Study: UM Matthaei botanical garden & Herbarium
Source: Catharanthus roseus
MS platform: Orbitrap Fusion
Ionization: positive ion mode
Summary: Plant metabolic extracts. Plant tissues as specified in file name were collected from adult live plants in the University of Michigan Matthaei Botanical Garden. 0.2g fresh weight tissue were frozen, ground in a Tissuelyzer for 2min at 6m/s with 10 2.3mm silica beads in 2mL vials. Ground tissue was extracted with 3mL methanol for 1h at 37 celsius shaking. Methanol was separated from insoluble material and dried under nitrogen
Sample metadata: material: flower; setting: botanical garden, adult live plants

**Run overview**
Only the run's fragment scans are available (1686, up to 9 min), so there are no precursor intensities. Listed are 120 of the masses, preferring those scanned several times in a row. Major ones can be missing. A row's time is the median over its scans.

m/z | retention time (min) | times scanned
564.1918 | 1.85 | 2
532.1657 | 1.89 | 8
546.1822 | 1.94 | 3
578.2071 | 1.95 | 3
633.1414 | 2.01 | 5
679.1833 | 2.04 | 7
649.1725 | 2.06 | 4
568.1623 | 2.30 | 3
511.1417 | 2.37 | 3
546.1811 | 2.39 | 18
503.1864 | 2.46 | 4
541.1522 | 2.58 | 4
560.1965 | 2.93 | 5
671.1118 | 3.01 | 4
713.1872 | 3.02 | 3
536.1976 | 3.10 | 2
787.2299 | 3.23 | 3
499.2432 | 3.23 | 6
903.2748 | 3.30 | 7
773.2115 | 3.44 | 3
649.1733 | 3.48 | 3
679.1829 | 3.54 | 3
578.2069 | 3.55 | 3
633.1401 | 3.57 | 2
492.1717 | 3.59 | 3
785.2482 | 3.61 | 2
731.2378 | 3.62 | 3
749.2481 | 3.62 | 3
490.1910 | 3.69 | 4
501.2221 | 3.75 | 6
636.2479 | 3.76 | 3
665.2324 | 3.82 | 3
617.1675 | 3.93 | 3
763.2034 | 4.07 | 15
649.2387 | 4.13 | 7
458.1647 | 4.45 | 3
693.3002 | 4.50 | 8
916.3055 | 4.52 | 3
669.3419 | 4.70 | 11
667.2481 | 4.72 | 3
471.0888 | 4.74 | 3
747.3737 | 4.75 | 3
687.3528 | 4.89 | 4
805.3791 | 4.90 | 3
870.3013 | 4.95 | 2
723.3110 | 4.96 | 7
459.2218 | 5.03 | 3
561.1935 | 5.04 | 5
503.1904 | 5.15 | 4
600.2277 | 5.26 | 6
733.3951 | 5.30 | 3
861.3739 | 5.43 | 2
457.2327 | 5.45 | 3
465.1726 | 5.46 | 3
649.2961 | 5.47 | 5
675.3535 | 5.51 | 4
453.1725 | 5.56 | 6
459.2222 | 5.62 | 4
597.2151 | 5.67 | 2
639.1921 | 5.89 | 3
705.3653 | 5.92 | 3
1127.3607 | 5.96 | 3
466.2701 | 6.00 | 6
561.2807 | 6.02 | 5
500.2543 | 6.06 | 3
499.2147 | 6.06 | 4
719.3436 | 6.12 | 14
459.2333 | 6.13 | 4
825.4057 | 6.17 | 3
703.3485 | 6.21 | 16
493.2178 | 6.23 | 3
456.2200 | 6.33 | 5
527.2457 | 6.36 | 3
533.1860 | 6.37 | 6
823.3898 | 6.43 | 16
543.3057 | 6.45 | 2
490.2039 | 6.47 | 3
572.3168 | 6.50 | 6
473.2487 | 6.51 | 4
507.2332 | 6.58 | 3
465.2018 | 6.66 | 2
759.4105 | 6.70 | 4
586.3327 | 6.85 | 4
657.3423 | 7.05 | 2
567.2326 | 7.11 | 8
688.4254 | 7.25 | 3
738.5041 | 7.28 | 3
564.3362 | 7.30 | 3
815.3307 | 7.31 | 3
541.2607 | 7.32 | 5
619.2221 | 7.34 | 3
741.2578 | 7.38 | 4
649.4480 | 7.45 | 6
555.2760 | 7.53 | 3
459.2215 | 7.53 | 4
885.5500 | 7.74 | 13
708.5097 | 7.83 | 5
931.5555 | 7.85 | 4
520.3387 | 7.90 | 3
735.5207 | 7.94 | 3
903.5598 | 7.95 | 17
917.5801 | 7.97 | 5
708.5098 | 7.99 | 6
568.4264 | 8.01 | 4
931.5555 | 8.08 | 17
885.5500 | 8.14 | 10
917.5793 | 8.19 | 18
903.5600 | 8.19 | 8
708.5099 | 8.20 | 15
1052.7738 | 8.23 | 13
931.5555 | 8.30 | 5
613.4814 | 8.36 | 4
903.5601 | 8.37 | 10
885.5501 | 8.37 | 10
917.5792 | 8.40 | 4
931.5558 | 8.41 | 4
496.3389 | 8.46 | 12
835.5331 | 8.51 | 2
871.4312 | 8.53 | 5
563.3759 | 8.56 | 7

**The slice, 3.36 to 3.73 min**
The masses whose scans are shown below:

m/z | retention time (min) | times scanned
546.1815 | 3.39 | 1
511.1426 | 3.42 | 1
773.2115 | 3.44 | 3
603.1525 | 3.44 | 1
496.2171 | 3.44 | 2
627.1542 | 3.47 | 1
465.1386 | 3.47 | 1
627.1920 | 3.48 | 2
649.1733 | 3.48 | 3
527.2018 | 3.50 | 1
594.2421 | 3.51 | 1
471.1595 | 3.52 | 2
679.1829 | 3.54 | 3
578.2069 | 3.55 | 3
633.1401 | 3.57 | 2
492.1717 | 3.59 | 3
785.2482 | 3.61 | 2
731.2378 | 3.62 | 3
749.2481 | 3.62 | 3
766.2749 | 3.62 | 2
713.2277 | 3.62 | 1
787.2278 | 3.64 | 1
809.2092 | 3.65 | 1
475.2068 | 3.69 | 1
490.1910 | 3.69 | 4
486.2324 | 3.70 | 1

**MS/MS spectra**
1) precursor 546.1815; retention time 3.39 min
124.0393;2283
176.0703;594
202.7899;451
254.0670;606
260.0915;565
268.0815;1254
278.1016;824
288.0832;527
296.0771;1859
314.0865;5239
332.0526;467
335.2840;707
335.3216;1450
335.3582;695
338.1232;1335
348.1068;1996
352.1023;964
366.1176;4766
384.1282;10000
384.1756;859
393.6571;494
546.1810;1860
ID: Losses from the precursor: C6H10O5 to 384.1282, C6H12O6 to 366.1176. Formula candidates: C23H32NO14+, score 0.81. If C23H32NO14+: assigned ions: 384.1282 C17H22NO9+, 366.1176 C17H20NO8+, 352.1023 C16H18NO8+, 348.1068 C17H18NO7+, 338.1232 C16H20NO7+, 314.0865 C13H16NO8+, 296.0771 C13H14NO7+, 278.1016 C14H16NO5+, 268.0815 C12H14NO6+, 260.0915 C14H14NO4+, 254.0670 C11H12NO6+, 176.0703 C10H10NO2+. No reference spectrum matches.

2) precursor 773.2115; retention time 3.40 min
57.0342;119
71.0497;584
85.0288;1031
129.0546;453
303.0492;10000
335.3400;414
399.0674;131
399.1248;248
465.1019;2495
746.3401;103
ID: C33H41O21+; most likely C33H40O21 as [M+H]+. No structure assigned. (p = 1.00). Class: Flavonoids.
Ranked candidates for C33H40O21 [M+H]+:
  CC1OC(OC2C(Oc3c(-c4ccc(O)c(O)c4)oc4cc(OC5OC(CO)C(O)C(O)C5O)cc(O)c4c3=O)OC(CO)C(O)C2O)C(O)C(O)C1O: 0.08
  CC1OC(OCC2OC(Oc3c(-c4ccc(O)cc4)oc4cc(O)c(OC5OC(CO)C(O)C(O)C5O)c(O)c4c3=O)C(O)C(O)C2O)C(O)C(O)C1O: 0.04
  CC1OC(OCC2OC(Oc3cc(O)c4c(=O)c(OC5OC(CO)C(O)C(O)C5O)c(-c5ccc(O)c(O)c5)oc4c3)C(O)C(O)C2O)C(O)C(O)C1O: 0.03
  not listed: 0.85
Annotated peaks:
  m/z 71.0497 C4H7O+
  m/z 85.0288 C4H5O2+
  m/z 129.0546 C6H9O3+
  m/z 303.0492 C15H11O7+
  m/z 465.1019 C21H21O12+

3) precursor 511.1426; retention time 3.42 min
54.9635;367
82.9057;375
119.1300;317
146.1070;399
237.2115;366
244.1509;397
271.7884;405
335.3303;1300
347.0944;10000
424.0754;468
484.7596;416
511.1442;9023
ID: Tentative composition C21H28NaO13+. (p = 0.83).
Ranked candidates for C21H28O13 [M+Na]+:
  O=C(C=Cc1ccc(O)cc1)OC1OC(CO)C(OC2OC(CO)C(O)C(O)C2O)C(O)C1O: 0.12
  O=C(C=Cc1ccc(O)cc1)OC1C(CO)OC(O)C(O)C1OC1OC(CO)C(O)C(O)C1O: 0.03
  not listed: 0.85
Annotated peaks:
  m/z 347.0944 C12H20NaO10+
  m/z 511.1442 C21H28NaO13+ precursor

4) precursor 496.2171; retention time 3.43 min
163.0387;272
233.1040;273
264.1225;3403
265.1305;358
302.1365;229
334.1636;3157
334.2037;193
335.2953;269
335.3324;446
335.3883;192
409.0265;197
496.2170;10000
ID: Losses from the precursor: C6H10O5 to 334.1636. Formula candidates: C24H34NO10+, score 0.64. If C24H34NO10+: peaks explained: 334.1636 C18H24NO5+, 264.1225 C14H18NO4+, 163.0387 C9H7O3+. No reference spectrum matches.

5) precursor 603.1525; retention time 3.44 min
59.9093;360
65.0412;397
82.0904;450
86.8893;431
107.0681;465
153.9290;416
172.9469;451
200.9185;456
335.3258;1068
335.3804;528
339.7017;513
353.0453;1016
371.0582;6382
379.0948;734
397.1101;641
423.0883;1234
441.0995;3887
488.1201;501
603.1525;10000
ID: Losses from the precursor: C6H10O5 to 441.0995, C6H12O6 to 423.0883. No confident formula. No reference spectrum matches.

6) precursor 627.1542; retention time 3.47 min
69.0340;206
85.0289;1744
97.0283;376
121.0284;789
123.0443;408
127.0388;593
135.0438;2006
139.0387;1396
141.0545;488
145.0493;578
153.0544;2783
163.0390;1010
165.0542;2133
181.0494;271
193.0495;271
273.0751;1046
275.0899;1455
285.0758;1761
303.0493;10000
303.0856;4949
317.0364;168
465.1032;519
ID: C27H31O17+; most likely C27H30O17 as [M+H]+. No structure assigned. (p = 0.84). Class: Flavonoids.
Ranked candidates for C27H30O17 [M+H]+:
  q-Gal-glu, O=c1c(OC2OC(CO)C(O)C(O)C2O)c(-c2ccc(O)c(O)c2)oc2cc(OC3OC(CO)C(O)C(O)C3O)cc(O)c12: 0.07
  Quercetin 3-gentiobioside, O=c1c(OC2OC(COC3OC(CO)C(O)C(O)C3O)C(O)C(O)C2O)c(-c2ccc(O)c(O)c2)oc2cc(O)cc(O)c12: 0.05
  Quercetin 3-O-sophoroside, O=c1c(OC2OC(CO)C(O)C(O)C2OC2OC(CO)C(O)C(O)C2O)c(-c2ccc(O)c(O)c2)oc2cc(O)cc(O)c12: 0.03
  not listed: 0.85
Annotated peaks:
  m/z 85.0289 C4H5O2+
  m/z 121.0284 C7H5O2+
  m/z 123.0443 C7H7O2+
  m/z 127.0388 C6H7O3+
  m/z 135.0438 C8H7O2+
  m/z 139.0387 C7H7O3+
  m/z 141.0545 C7H9O3+
  m/z 145.0493 C6H9O4+
  m/z 153.0544 C8H9O3+
  m/z 163.0390 C9H7O3+
  m/z 165.0542 C9H9O3+
  m/z 273.0751 C15H13O5+
  m/z 275.0899 C15H15O5+
  m/z 285.0758 C16H13O5+
  m/z 303.0493 C15H11O7+
  m/z 303.0856 C16H15O6+
  m/z 465.1032 C21H21O12+

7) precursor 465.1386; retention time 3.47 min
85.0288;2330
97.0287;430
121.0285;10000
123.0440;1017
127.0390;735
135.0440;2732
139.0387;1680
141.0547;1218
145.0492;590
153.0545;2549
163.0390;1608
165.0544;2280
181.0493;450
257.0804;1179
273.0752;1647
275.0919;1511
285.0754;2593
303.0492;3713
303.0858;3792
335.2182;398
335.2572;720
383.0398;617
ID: Tentative composition C22H25O11+. (p = 0.85).
Annotated peaks:
  m/z 85.0288 C4H5O2+
  m/z 97.0287 C5H5O2+
  m/z 121.0285 C7H5O2+
  m/z 123.0440 C7H7O2+
  m/z 127.0390 C6H7O3+
  m/z 135.0440 C8H7O2+
  m/z 139.0387 C7H7O3+
  m/z 141.0547 C7H9O3+
  m/z 145.0492 C6H9O4+
  m/z 153.0545 C8H9O3+
  m/z 163.0390 C9H7O3+
  m/z 165.0544 C9H9O3+
  m/z 181.0493 C9H9O4+
  m/z 257.0804 C15H13O4+
  m/z 273.0752 C15H13O5+
  m/z 275.0919 C15H15O5+
  m/z 285.0754 C16H13O5+
  m/z 303.0492 C15H11O7+
  m/z 303.0858 C16H15O6+

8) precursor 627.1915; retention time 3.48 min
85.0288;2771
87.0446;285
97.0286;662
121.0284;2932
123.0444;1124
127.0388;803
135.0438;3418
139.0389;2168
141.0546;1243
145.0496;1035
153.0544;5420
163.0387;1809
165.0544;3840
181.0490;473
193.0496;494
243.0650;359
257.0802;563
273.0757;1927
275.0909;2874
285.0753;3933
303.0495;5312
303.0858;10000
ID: The ion is C28H35O16+. (p = 0.98).
Annotated peaks:
  m/z 85.0288 C4H5O2+
  m/z 97.0286 C5H5O2+
  m/z 121.0284 C7H5O2+
  m/z 123.0444 C7H7O2+
  m/z 127.0388 C6H7O3+
  m/z 135.0438 C8H7O2+
  m/z 139.0389 C7H7O3+
  m/z 141.0546 C7H9O3+
  m/z 145.0496 C6H9O4+
  m/z 153.0544 C8H9O3+
  m/z 163.0387 C9H7O3+
  m/z 165.0544 C9H9O3+
  m/z 181.0490 C9H9O4+
  m/z 193.0496 C10H9O4+
  m/z 257.0802 C15H13O4+
  m/z 273.0757 C15H13O5+
  m/z 275.0909 C15H15O5+
  m/z 285.0753 C16H13O5+
  m/z 303.0495 C15H11O7+
  m/z 303.0858 C16H15O6+

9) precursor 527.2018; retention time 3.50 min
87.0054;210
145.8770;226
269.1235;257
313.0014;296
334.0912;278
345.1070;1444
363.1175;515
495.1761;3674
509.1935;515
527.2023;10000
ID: Tentative composition C27H31N2O9+. This ion alone may not settle the call. (p = 0.53).
Annotated peaks:
  m/z 269.1235 C10H21O8+
  m/z 334.0912 C16H16NO7+
  m/z 345.1070 C17H17N2O6+
  m/z 363.1175 C17H19N2O7+
  m/z 495.1761 C26H27N2O8+ loss of CH4O
  m/z 509.1935 C27H29N2O8+ loss of H2O
  m/z 527.2023 C27H31N2O9+ precursor

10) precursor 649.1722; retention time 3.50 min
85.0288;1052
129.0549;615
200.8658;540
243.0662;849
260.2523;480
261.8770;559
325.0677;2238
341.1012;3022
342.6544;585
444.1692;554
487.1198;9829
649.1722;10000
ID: The ion is C28H34NaO16+. (p = 0.94).
Annotated peaks:
  m/z 85.0288 C4H5O2+
  m/z 129.0549 C6H9O3+
  m/z 243.0662 C14H11O4+
  m/z 325.0677 C16H14NaO6+
  m/z 341.1012 C19H17O6+
  m/z 487.1198 C22H24NaO11+
  m/z 649.1722 C28H34NaO16+ precursor

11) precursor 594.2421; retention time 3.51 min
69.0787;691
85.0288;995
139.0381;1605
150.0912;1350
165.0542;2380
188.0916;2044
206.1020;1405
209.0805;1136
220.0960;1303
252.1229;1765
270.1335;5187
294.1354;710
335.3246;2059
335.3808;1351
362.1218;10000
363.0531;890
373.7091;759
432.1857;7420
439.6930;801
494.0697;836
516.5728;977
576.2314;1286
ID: Tentative composition C29H38NO12+. The selected precursor is its M+2 isotope peak. (p = 0.66)

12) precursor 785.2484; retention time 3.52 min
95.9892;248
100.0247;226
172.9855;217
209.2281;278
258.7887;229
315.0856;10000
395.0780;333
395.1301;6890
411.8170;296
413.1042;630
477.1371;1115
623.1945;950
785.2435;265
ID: Tentative composition C35H45O20+. (p = 0.51).
Ranked candidates for C35H44O20 [M+H]+:
  Evolvoside E, COc1cc(OC)c2c(=O)c(O)c(-c3ccc(OC4OC(COC5OC(C)C(O)C(O)C5OC5OC(CO)C(O)C(O)C5O)C(O)C(O)C4O)cc3)oc2c1: 0.24
  not listed: 0.76
Annotated peaks:
  m/z 315.0856 C17H15O6+
  m/z 477.1371 C23H25O11+
  m/z 623.1945 C29H35O15+
  m/z 785.2435 C35H45O20+ precursor

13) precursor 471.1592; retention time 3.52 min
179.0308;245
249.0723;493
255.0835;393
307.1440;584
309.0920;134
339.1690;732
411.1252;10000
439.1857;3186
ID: Formula candidates: C24H27N2O6S+, score 0.18. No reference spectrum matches.

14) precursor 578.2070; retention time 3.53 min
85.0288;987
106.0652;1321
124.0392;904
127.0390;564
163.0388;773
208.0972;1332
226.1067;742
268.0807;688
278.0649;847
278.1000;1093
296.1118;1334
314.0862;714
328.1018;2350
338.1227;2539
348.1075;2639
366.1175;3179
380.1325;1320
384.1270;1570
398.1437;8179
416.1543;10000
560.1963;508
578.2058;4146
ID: Tentative composition C24H36NO15+. (p = 0.51).
Annotated peaks:
  m/z 85.0288 C4H5O2+
  m/z 106.0652 C7H8N+
  m/z 124.0392 C6H6NO2+
  m/z 127.0390 C6H7O3+
  m/z 163.0388 C9H7O3+
  m/z 208.0972 C11H14NO3+
  m/z 226.1067 C11H16NO4+
  m/z 268.0807 C12H14NO6+
  m/z 278.0649 C13H12NO6+
  m/z 296.1118 C14H18NO6+
  m/z 314.0862 C13H16NO8+
  m/z 328.1018 C14H18NO8+
  m/z 338.1227 C16H20NO7+
  m/z 366.1175 C17H20NO8+
  m/z 380.1325 C18H22NO8+
  m/z 384.1270 C17H22NO9+
  m/z 398.1437 C18H24NO9+
  m/z 416.1543 C18H26NO10+
  m/z 560.1963 C24H34NO14+ loss of H2O
  m/z 578.2058 C24H36NO15+ precursor

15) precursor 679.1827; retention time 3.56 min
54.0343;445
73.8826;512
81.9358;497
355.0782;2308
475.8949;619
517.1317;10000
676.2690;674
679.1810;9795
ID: Tentative composition C29H36NaO17+. (p = 0.78).
Ranked candidates for C29H36O17 [M+Na]+:
  COc1cc(C2Oc3cc(O)cc(OC4OC(CO)C(O)C(O)C4O)c3C=C2OC2OC(CO)C(O)C(O)C2O)cc(OC)c1O: 0.12
  COc1cc(C2=C(OC3OC(CO)C(O)C(O)C3O)C=C3C(OC4OC(CO)C(O)C(O)C4O)=CC(O)=CC3O2)cc(OC)c1O: 0.04
  COc1cc(C2=C(OC3OC(CO)C(O)C(O)C3O)C=C3C(=CC(O)C=C3OC3OC(CO)C(O)C(O)C3O)O2)cc(OC)c1O: 0.03
  not listed: 0.81
Annotated peaks:
  m/z 355.0782 C17H16NaO7+
  m/z 517.1317 C23H26NaO12+
  m/z 679.1810 C29H36NaO17+ precursor

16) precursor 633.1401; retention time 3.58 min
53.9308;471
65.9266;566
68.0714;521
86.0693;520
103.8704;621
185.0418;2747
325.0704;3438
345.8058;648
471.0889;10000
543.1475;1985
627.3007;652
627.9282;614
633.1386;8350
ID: Tentatively Luteolin-7,3'-di-O-glucoside, O=c1cc(-c2ccc(O)c(OC3OC(CO)C(O)C(O)C3O)c2)oc2cc(OC3OC(CO)C(O)C(O)C3O)cc(O)c12 or a related isomer (C27H30O16, [M+Na]+). (p = 0.65). Class: Flavonoids. A better scan would help confirm this.
Annotated peaks:
  m/z 185.0418 C6H10NaO5+
  m/z 325.0704 C18H13O6+
  m/z 471.0889 C21H20NaO11+
  m/z 633.1386 C27H30NaO16+ precursor

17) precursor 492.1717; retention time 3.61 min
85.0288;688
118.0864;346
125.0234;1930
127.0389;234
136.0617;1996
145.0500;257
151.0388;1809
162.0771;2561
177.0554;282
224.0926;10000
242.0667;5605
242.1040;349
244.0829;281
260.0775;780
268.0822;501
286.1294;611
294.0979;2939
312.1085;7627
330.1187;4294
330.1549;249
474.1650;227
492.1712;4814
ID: Tentative composition C20H30NO13+. A better scan would help confirm this. (p = 0.84).
Annotated peaks:
  m/z 85.0288 C4H5O2+
  m/z 125.0234 C6H5O3+
  m/z 151.0388 C8H7O3+
  m/z 224.0926 C11H14NO4+
  m/z 242.0667 C10H12NO6+
  m/z 260.0775 C10H14NO7+
  m/z 268.0822 C12H14NO6+
  m/z 286.1294 C13H20NO6+
  m/z 294.0979 C14H16NO6+
  m/z 312.1085 C14H18NO7+
  m/z 330.1187 C14H20NO8+
  m/z 492.1712 C20H30NO13+ precursor

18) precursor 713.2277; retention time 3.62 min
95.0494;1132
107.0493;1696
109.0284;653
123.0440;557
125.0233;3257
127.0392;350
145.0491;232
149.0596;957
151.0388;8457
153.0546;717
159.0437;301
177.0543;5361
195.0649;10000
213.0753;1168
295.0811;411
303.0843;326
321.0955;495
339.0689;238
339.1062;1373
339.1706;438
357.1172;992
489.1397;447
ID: The ion is C32H41O18+. (p = 0.99).
Annotated peaks:
  m/z 95.0494 C6H7O+
  m/z 107.0493 C7H7O+
  m/z 109.0284 C6H5O2+
  m/z 123.0440 C7H7O2+
  m/z 125.0233 C6H5O3+
  m/z 149.0596 C9H9O2+
  m/z 151.0388 C8H7O3+
  m/z 153.0546 C8H9O3+
  m/z 177.0543 C10H9O3+
  m/z 195.0649 C10H11O4+
  m/z 213.0753 C10H13O5+
  m/z 295.0811 C14H15O7+
  m/z 321.0955 C16H17O7+
  m/z 339.1062 C16H19O8+
  m/z 357.1172 C16H21O9+
  m/z 489.1397 C24H25O11+

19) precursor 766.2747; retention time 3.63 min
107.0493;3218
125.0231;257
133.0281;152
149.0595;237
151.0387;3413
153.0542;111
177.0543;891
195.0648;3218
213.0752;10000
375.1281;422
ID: Tentative composition C32H48NO20+. (p = 0.53).
Annotated peaks:
  m/z 107.0493 C7H7O+
  m/z 151.0387 C8H7O3+
  m/z 177.0543 C10H9O3+
  m/z 195.0648 C10H11O4+
  m/z 213.0752 C10H13O5+
  m/z 375.1281 C16H23O10+

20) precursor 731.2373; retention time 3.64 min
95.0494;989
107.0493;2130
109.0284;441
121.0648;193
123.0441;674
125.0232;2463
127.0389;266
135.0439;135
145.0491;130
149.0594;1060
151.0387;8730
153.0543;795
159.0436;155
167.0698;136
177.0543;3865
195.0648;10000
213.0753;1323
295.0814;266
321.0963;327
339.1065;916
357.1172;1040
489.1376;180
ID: Tentative composition C32H43O19+. (p = 0.87).
Annotated peaks:
  m/z 95.0494 C6H7O+
  m/z 107.0493 C7H7O+
  m/z 109.0284 C6H5O2+
  m/z 123.0441 C7H7O2+
  m/z 125.0232 C6H5O3+
  m/z 149.0594 C9H9O2+
  m/z 151.0387 C8H7O3+
  m/z 153.0543 C8H9O3+
  m/z 177.0543 C10H9O3+
  m/z 195.0648 C10H11O4+
  m/z 213.0753 C10H13O5+
  m/z 339.1065 C16H19O8+
  m/z 357.1172 C16H21O9+

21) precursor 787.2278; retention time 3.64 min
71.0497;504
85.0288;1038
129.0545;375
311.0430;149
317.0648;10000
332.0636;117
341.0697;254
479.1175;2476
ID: C34H43O21+; most likely C34H42O21 as [M+H]+. No structure assigned. (p = 0.99). Class: Flavonoids.
Ranked candidates for C34H42O21 [M+H]+:
  COc1cc(-c2oc3cc(OC4OC(CO)C(O)C(O)C4O)cc(O)c3c(=O)c2OC2OC(COC3OC(C)C(O)C(O)C3O)C(O)C(O)C2O)ccc1O: 0.12
  COc1cc(-c2oc3cc(OC4OC(CO)C(O)C(O)C4O)cc(O)c3c(=O)c2OC2OC(CO)C(O)C(O)C2OC2OC(C)C(O)C(O)C2O)ccc1O: 0.06
  COc1cc(-c2oc3cc(OC4OC(COC5OC(C)C(O)C(O)C5O)C(O)C(O)C4O)cc(O)c3c(=O)c2OC2OC(CO)C(O)C(O)C2O)ccc1O: 0.05
  COc1ccc(-c2oc3cc(OC4OC(CO)C(O)C(O)C4O)cc(O)c3c(=O)c2OC2OC(COC3OC(C)C(O)C(O)C3O)C(O)C(O)C2O)cc1O: 0.05
  not listed: 0.72
Annotated peaks:
  m/z 71.0497 C4H7O+
  m/z 85.0288 C4H5O2+
  m/z 317.0648 C16H13O7+
  m/z 479.1175 C22H23O12+

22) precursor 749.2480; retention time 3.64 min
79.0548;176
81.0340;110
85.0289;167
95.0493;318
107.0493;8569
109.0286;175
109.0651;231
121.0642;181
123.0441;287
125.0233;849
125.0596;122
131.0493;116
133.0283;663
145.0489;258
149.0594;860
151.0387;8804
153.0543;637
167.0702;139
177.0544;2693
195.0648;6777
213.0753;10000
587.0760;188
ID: Tentative composition C32H45O20+. (p = 0.81).
Ranked candidates for C16H22O10 [2M+H]+:
  Secologanate, C=CC1C(OC2OC(CO)C(O)C(O)C2O)OC=C(C(=O)O)C1CC=O: 0.14
  Secologanic acid, C=CC1C(OC2OC(CO)C(O)C(O)C2O)OC=C2C(=O)OC(O)CC21: 0.10
  not listed: 0.76
Annotated peaks:
  m/z 107.0493 C7H7O+
  m/z 125.0233 C6H5O3+
  m/z 133.0283 C8H5O2+
  m/z 149.0594 C9H9O2+
  m/z 151.0387 C8H7O3+
  m/z 153.0543 C8H9O3+
  m/z 177.0544 C10H9O3+
  m/z 195.0648 C10H11O4+
  m/z 213.0753 C10H13O5+

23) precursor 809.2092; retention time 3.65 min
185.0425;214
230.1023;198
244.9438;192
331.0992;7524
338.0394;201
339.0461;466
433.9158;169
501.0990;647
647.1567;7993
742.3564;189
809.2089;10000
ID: Appears at about the same time as scan 21, and the two masses fit one molecule, C34H42O21, as [M+H]+ there and [M+Na]+ here. Tentatively COc1ccc(-c2oc3cc(OC4OC(CO)C(O)C(O)C4O)cc(O)c3c(=O)c2OC2OC(COC3OC(C)C(O)C(O)C3O)C(O)C(O)C2O)cc1O or a related isomer (C34H42O21, [M+Na]+). (p = 0.52). Class: Flavonoids.
Ranked candidates for C34H42O21 [M+Na]+:
  COc1ccc(-c2oc3cc(OC4OC(CO)C(O)C(O)C4O)cc(O)c3c(=O)c2OC2OC(COC3OC(C)C(O)C(O)C3O)C(O)C(O)C2O)cc1O: 0.25
  COc1cc(-c2oc3cc(OC4OC(CO)C(O)C(O)C4O)cc(O)c3c(=O)c2OC2OC(COC3OC(C)C(O)C(O)C3O)C(O)C(O)C2O)ccc1O: 0.15
  COc1cc(-c2oc3cc(OC4OC(COC5OC(C)C(O)C(O)C5O)C(O)C(O)C4O)cc(O)c3c(=O)c2OC2OC(CO)C(O)C(O)C2O)ccc1O: 0.11
  not listed: 0.49
Annotated peaks:
  m/z 331.0992 C12H20NaO9+
  m/z 339.0461 C16H12NaO7+
  m/z 501.0990 C22H22NaO12+
  m/z 647.1567 C28H32NaO16+
  m/z 809.2089 C34H42NaO21+ precursor

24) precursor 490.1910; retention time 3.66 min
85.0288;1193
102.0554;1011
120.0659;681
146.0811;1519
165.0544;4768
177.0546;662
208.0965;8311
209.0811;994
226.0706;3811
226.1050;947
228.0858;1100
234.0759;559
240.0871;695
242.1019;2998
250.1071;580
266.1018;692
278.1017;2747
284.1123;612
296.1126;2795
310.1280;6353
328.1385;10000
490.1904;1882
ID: C21H32NO12+; most likely C21H31NO12 as [M+H]+. No structure assigned. (p = 0.79).
Annotated peaks:
  m/z 85.0288 C4H5O2+
  m/z 102.0554 C4H8NO2+
  m/z 120.0659 C4H10NO3+
  m/z 146.0811 C6H12NO3+
  m/z 165.0544 C9H9O3+
  m/z 177.0546 C10H9O3+
  m/z 208.0965 C11H14NO3+
  m/z 209.0811 C11H13O4+
  m/z 226.0706 C10H12NO5+
  m/z 228.0858 C10H14NO5+
  m/z 234.0759 C12H12NO4+
  m/z 240.0871 C11H14NO5+
  m/z 242.1019 C11H16NO5+
  m/z 250.1071 C13H16NO4+
  m/z 266.1018 C13H16NO5+
  m/z 278.1017 C14H16NO5+
  m/z 284.1123 C13H18NO6+
  m/z 296.1126 C14H18NO6+
  m/z 310.1280 C15H20NO6+
  m/z 328.1385 C15H22NO7+
  m/z 490.1904 C21H32NO12+ precursor

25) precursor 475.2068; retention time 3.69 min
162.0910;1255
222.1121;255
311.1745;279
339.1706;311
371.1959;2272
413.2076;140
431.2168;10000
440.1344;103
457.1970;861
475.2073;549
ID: Tentative composition C24H31N2O8+. A better scan would help confirm this. (p = 0.77).
Annotated peaks:
  m/z 162.0910 C10H12NO+
  m/z 371.1959 C21H27N2O4+
  m/z 431.2168 C23H31N2O6+ loss of CO2
  m/z 457.1970 C24H29N2O7+ loss of H2O
  m/z 475.2073 C24H31N2O8+ precursor

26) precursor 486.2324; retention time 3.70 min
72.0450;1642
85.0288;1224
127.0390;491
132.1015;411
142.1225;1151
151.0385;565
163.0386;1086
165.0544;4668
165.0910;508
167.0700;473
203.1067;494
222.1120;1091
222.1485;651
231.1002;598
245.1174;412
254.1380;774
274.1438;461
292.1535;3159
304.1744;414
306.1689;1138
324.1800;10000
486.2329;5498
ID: C23H36NO10+; most likely C23H35NO10 as [M+H]+. No structure assigned. (p = 0.86).
Annotated peaks:
  m/z 72.0450 C3H6NO+
  m/z 85.0288 C4H5O2+
  m/z 127.0390 C6H7O3+
  m/z 132.1015 C6H14NO2+
  m/z 142.1225 C8H16NO+
  m/z 151.0385 C8H7O3+
  m/z 163.0386 C9H7O3+
  m/z 165.0544 C9H9O3+
  m/z 165.0910 C10H13O2+
  m/z 167.0700 C9H11O3+
  m/z 203.1067 C13H15O2+
  m/z 222.1120 C12H16NO3+
  m/z 222.1485 C13H20NO2+
  m/z 231.1002 C14H15O3+
  m/z 245.1174 C15H17O3+
  m/z 254.1380 C13H20NO4+
  m/z 274.1438 C16H20NO3+
  m/z 292.1535 C16H22NO4+
  m/z 304.1744 C14H26NO6+
  m/z 306.1689 C17H24NO4+
  m/z 324.1800 C17H26NO5+
  m/z 486.2329 C23H36NO10+ precursor

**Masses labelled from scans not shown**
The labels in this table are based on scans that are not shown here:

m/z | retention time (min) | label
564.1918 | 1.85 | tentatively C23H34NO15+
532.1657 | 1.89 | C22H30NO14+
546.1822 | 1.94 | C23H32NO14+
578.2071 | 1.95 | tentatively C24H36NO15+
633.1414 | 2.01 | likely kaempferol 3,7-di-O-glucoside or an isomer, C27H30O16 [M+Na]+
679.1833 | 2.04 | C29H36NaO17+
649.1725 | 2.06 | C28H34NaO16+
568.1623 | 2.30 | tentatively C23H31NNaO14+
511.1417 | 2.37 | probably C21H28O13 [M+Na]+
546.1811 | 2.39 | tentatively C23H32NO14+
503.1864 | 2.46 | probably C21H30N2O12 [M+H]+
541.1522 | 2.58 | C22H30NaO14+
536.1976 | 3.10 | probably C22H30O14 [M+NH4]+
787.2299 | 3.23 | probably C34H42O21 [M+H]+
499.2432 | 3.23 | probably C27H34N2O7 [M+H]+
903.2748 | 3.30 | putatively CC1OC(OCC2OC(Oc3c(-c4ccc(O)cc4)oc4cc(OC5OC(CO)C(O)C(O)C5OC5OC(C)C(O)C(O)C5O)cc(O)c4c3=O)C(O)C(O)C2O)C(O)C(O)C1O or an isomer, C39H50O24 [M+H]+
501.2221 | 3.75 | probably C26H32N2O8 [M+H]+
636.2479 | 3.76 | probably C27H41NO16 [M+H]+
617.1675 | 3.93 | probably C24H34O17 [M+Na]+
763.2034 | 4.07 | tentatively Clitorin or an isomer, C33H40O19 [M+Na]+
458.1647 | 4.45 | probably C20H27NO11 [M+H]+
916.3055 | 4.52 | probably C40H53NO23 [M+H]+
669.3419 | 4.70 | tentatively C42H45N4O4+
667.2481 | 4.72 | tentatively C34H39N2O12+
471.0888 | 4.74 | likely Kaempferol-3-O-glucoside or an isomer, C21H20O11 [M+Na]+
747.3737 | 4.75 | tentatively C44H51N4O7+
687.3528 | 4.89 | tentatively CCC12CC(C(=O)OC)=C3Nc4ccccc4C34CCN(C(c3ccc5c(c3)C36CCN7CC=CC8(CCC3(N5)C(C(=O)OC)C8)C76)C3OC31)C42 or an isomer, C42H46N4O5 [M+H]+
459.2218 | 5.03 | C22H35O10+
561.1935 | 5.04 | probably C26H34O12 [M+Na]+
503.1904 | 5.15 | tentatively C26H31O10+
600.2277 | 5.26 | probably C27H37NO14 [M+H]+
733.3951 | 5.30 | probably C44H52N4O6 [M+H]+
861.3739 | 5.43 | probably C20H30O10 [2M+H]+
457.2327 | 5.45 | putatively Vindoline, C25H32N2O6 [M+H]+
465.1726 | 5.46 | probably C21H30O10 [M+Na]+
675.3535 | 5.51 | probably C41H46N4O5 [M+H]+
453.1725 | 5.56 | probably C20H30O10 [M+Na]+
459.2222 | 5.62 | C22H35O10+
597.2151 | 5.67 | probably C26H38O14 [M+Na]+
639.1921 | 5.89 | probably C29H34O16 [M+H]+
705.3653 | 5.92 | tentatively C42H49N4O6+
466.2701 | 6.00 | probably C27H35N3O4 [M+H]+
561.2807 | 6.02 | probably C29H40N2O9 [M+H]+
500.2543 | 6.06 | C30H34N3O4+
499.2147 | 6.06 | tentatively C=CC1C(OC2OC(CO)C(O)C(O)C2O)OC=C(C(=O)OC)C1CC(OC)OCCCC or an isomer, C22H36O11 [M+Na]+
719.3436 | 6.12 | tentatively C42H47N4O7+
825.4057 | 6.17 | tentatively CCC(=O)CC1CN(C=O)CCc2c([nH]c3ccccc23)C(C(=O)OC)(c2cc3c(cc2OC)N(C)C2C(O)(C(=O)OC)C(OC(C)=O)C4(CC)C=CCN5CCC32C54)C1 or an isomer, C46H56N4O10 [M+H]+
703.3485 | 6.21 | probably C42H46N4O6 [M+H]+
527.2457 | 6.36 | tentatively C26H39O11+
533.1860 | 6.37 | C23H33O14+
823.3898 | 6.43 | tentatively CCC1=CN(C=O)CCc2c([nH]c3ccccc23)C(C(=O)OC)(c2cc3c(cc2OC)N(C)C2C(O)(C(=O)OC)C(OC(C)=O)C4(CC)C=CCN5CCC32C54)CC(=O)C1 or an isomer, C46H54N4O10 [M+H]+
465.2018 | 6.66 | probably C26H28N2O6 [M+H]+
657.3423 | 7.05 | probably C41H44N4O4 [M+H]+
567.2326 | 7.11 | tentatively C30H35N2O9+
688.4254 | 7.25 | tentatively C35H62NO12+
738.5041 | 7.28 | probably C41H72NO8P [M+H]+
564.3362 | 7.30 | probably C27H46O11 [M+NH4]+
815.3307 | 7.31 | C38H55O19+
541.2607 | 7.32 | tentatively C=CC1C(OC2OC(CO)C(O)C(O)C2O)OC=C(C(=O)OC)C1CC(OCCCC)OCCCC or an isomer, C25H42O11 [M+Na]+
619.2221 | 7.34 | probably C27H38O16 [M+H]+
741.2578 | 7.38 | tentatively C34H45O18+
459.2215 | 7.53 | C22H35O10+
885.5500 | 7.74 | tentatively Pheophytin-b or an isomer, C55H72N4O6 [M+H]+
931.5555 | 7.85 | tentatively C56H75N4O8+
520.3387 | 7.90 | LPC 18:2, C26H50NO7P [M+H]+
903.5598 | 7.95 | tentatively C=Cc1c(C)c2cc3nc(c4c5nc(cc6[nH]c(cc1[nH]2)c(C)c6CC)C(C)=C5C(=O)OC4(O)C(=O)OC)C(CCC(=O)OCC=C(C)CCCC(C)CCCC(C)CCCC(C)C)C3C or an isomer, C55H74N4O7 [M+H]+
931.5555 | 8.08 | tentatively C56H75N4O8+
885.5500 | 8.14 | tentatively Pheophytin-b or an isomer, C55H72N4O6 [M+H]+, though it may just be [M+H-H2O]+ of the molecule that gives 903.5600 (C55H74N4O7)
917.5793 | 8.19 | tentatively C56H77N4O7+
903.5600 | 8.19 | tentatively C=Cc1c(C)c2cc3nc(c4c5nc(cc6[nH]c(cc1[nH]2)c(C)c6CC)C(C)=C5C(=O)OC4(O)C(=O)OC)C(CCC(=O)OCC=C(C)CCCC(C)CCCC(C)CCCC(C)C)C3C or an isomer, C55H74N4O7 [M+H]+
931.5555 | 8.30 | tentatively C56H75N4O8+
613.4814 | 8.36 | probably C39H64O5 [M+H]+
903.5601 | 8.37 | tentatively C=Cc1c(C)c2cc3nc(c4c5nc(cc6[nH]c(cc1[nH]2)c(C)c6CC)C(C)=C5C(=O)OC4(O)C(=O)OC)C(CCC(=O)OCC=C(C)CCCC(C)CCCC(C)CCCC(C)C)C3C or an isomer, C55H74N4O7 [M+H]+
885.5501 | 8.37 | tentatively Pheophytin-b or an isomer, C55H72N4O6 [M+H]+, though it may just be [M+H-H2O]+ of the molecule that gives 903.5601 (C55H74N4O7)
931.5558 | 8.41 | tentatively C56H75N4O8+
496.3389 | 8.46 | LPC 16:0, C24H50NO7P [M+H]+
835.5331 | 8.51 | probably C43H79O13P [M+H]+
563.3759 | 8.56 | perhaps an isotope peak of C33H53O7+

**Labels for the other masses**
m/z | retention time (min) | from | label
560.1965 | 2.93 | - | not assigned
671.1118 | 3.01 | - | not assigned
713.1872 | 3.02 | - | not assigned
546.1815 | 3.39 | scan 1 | not assigned
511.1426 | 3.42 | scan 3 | tentatively C21H28NaO13+
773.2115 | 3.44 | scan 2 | probably C33H40O21 [M+H]+
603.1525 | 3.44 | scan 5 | not assigned
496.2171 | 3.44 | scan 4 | not assigned
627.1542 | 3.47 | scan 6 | probably C27H30O17 [M+H]+
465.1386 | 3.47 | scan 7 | tentatively C22H25O11+
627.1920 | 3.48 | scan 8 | C28H35O16+
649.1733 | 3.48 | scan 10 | C28H34NaO16+
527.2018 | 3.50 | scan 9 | tentatively C27H31N2O9+
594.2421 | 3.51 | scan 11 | perhaps an isotope peak of C29H38NO12+
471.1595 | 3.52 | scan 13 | not assigned
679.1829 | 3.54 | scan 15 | tentatively C29H36NaO17+
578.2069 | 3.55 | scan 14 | tentatively C24H36NO15+
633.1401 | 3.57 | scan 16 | tentatively Luteolin-7,3'-di-O-glucoside or an isomer, C27H30O16 [M+Na]+
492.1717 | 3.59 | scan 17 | tentatively C20H30NO13+
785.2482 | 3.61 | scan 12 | tentatively C35H45O20+
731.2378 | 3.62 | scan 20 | tentatively C32H43O19+
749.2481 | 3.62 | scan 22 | tentatively C32H45O20+
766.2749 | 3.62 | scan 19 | tentatively C32H48NO20+
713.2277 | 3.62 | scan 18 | C32H41O18+
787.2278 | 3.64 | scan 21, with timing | probably [M+H]+ of the molecule that gives 809.2092 (C34H42O21)
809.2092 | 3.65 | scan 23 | tentatively COc1ccc(-c2oc3cc(OC4OC(CO)C(O)C(O)C4O)cc(O)c3c(=O)c2OC2OC(COC3OC(C)C(O)C(O)C3O)C(O)C(O)C2O)cc1O or an isomer, C34H42O21 [M+Na]+
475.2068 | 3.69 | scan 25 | tentatively C24H31N2O8+
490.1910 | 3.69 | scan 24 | probably C21H31NO12 [M+H]+
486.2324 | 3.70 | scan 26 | probably C23H35NO10 [M+H]+
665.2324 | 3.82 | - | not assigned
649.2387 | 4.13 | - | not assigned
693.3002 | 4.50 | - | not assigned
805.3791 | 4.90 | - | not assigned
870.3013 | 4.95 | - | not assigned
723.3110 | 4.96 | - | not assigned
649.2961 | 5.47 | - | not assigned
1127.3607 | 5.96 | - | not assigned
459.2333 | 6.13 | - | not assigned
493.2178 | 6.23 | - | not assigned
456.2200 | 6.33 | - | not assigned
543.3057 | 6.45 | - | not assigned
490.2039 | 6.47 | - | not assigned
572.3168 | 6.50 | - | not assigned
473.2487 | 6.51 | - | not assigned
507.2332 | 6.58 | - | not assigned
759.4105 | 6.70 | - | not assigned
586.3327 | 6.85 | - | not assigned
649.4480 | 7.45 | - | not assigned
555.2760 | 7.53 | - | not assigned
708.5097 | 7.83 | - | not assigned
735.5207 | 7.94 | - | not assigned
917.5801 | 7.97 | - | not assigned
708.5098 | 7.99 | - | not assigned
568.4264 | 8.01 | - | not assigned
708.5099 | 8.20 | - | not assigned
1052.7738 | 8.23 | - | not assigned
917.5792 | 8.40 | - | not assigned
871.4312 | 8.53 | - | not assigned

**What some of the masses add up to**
- At 3.65 min, 2 masses probably come from one molecule, tentatively COc1ccc(-c2oc3cc(OC4OC(CO)C(O)C(O)C4O)cc(O)c3c(=O)c2OC2OC(COC3OC(C)C(O)C(O)C3O)C(O)C(O)C2O)cc1O or an isomer (C34H42O21): 809.2092 [M+Na]+ and 787.2278 [M+H]+.